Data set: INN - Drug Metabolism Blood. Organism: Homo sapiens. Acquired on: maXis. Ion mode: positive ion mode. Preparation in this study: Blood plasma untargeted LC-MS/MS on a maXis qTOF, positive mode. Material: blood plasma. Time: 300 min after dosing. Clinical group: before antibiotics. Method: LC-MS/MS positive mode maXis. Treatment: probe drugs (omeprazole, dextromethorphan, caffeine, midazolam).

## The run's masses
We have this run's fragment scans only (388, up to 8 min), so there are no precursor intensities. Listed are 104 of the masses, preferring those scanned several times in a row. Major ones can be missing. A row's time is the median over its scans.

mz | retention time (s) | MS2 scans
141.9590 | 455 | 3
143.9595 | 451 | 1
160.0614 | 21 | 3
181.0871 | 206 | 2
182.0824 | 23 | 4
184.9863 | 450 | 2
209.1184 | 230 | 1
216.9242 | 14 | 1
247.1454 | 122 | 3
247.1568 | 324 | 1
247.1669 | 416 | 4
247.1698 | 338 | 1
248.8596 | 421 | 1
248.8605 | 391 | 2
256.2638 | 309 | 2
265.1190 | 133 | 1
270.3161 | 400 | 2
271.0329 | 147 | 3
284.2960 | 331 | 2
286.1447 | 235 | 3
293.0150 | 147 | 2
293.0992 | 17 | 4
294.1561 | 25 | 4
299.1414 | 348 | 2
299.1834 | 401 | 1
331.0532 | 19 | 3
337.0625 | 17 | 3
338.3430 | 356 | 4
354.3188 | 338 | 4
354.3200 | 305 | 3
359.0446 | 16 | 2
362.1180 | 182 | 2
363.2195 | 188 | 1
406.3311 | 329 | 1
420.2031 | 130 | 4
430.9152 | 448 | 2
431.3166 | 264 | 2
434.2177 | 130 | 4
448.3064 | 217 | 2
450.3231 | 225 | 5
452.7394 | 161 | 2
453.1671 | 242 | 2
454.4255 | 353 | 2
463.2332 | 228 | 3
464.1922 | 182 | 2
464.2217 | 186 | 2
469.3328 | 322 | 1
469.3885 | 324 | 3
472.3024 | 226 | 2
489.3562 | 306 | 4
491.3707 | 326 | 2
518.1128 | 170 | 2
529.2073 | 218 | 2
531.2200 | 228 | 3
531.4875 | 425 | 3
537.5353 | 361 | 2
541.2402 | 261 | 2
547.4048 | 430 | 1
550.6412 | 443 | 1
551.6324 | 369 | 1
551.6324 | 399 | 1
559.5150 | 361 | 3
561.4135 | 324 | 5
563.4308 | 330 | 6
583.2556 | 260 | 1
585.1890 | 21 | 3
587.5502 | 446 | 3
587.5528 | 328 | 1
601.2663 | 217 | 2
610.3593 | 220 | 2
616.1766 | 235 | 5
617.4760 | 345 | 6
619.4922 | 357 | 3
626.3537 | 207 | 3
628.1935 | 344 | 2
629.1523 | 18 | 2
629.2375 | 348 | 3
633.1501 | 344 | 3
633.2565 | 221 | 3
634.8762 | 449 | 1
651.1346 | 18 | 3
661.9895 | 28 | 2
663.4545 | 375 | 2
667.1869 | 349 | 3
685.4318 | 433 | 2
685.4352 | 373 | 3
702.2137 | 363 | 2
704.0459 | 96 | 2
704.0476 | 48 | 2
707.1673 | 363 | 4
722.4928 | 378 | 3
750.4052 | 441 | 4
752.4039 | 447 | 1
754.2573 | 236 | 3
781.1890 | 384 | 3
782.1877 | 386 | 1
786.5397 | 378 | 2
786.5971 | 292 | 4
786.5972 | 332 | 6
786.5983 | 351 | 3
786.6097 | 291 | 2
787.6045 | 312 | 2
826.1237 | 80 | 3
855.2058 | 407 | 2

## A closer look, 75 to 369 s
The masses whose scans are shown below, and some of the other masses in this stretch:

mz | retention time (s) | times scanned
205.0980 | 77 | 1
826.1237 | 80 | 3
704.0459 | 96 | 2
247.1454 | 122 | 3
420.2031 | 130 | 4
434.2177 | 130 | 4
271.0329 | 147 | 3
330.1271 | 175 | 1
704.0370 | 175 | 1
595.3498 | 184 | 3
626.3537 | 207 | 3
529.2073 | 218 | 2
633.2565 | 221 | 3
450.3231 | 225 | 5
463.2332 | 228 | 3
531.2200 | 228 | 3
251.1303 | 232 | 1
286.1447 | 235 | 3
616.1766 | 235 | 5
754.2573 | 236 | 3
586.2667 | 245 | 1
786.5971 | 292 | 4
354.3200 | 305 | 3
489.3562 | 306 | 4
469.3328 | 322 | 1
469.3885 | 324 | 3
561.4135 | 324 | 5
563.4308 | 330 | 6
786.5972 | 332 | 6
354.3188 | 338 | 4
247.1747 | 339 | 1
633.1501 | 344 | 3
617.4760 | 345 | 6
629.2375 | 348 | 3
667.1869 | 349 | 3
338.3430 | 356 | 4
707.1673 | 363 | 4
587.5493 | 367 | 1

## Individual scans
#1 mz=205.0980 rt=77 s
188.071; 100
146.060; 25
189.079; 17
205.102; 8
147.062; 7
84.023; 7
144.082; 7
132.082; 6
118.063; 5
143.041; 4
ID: Ion formula C11H13N2O2+; adduct and structure open. Confidence 1.00. Likely class: Indoles and derivatives.
Peaks: 188.071 C11H10NO2+ (loss of NH3); 146.060 C9H8NO+ (loss of C2H5NO); 144.082 C10H10N+ (loss of CH3NO2); 132.082 C9H10N+ (loss of C2H3NO2); 118.063 C8H8N+ (loss of C3H5NO2)

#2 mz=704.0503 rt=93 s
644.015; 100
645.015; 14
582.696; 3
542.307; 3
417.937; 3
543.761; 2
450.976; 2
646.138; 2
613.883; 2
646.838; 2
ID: C18H21F3N3O23+ fits the precursor's mass; [M+H]+ of C18H20F3N3O23. Structure not assigned.
Peaks: 645.015 C16H16F3N2O22+ (loss of C2H5NO)

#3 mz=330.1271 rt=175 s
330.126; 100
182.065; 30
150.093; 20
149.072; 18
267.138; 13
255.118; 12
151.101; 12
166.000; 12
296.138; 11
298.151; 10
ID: [M+H]+ of C17H19N3O2S: Ufiprazole, COc1ccc2nc(SCc3ncc(C)c(OC)c3C)[nH]c2c1, or an isomer much like it. Confidence 1.00. Likely class: Benzimidazoles.
Peaks: 330.126 precursor; 298.151 C17H20N3O2+ (loss of S); 296.138 C17H18N3O2+ (loss of H2S); 182.065 C9H12NOS+; 149.072 C8H9N2O+
Possible structures for C17H19N3O2S [M+H]+ (probability): Ufiprazole, COc1ccc2nc(SCc3ncc(C)c(OC)c3C)[nH]c2c1 45%; other 55%

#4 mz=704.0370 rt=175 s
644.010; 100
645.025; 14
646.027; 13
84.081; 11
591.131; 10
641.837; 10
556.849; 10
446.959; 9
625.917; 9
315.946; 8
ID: Neutral losses: C2H4O2 to 644.010. By mass alone: 84.081 C5H10N+.

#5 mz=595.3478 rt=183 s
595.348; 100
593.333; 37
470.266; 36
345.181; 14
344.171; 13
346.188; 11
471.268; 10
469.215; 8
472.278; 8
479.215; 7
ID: Ion formula probably C33H45N4O6+. The selected precursor is its M+2 isotope peak. Confidence 0.52.

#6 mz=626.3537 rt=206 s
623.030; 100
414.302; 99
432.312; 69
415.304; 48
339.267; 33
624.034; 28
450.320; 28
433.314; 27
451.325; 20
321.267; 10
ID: Ion C32H52NO11+, likely [M+H]+ of C32H51NO11; structure open. Confidence 0.74.
Peaks: 450.320 C26H44NO5+; 432.312 C26H42NO4+; 414.302 C26H40NO3+; 339.267 C24H35O+
Possible structures for C32H51NO11 [M+H]+ (probability): Glycochenodeoxycholic acid 3-glucuronide, CC(CCC(=O)NCC(=O)O)C1CCC2C3C(O)CC4CC(OC5OC(C(=O)O)C(O)C(O)C5O)CCC4(C)C3CCC12C 38%; CC(CCC(=O)NCC(=O)O)C1CCC2C3CCC4CC(OC5OC(C(=O)O)C(O)C(O)C5O)CCC4(C)C3CC(O)C12C (in silico) 5%; other 57%

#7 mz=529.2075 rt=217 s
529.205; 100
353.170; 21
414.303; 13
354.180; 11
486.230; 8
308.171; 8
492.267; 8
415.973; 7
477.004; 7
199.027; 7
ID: Ion formula probably C26H34NaO10+. This scan alone may not settle the call.

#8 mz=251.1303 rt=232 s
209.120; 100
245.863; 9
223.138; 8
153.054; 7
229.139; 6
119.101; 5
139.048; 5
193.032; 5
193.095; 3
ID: Ion formula C14H19O4+; adduct and structure open. This scan alone may not settle the call. Some main peaks are unassigned, so the spectrum may be mixed.

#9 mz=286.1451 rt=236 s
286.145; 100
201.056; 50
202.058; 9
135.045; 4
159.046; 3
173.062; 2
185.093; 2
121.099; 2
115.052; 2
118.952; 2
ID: Ion formula C17H20NO3+; adduct and structure open. Confidence 0.99. Likely class: Benzodioxoles.
Peaks: 286.145 precursor; 201.056 C12H9O3+ (loss of C5H11N); 159.046 C10H7O2+; 135.045 C8H7O2+

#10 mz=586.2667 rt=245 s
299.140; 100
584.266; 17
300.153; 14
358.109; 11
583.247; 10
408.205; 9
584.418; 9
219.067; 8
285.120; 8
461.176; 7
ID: Ranked ion formulas (unconfirmed): C31H40NO10+ 0.10.

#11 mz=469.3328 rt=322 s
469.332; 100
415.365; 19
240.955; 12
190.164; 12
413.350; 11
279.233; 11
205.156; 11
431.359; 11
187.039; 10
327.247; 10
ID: Ion formula probably C28H46NaO4+. Another ion of the same compound would help confirm this.

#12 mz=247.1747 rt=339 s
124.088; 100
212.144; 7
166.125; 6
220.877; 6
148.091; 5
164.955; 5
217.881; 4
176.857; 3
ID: Ranked ion formulas (unconfirmed): C13H27O2S+ 0.20.

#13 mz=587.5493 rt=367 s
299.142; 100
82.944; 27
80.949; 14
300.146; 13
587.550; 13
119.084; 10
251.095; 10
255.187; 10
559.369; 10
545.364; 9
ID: Ion formula probably C36H72N2NaO2+. Another ion of the same compound would help confirm this.

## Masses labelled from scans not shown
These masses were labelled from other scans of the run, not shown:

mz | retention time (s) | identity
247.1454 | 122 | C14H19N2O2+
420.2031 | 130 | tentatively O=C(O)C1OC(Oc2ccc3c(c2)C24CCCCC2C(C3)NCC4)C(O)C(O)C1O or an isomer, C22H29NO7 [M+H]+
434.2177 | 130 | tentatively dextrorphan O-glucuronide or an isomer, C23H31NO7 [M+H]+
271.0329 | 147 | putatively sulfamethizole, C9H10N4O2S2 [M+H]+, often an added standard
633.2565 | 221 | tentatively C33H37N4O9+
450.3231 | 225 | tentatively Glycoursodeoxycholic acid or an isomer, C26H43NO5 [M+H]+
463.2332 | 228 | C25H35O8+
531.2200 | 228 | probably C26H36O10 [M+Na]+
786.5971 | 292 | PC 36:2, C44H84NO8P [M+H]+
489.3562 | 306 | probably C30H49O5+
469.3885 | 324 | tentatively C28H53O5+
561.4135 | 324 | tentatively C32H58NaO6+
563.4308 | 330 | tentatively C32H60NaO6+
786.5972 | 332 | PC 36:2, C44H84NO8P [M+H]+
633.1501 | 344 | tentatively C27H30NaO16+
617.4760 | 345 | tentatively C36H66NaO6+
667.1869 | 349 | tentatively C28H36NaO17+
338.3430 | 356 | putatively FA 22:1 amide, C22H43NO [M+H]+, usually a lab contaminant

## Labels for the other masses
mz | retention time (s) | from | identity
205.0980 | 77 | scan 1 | C11H13N2O2+
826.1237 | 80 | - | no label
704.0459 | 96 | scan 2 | probably C18H20F3N3O23 [M+H]+
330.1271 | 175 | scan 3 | Ufiprazole or an isomer, C17H19N3O2S [M+H]+
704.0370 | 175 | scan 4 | no label
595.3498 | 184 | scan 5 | perhaps an isotope peak of C33H45N4O6+
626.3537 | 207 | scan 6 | probably C32H51NO11 [M+H]+
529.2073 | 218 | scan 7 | tentatively C26H34NaO10+
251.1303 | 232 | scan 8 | probably C14H19O4+ (the spectrum may be mixed)
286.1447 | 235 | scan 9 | C17H20NO3+
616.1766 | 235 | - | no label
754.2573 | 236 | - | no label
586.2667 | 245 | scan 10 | no label
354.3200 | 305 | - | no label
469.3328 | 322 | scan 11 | tentatively C28H46NaO4+
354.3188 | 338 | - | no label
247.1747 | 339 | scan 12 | no label
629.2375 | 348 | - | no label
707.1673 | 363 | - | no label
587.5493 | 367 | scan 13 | tentatively C36H72N2NaO2+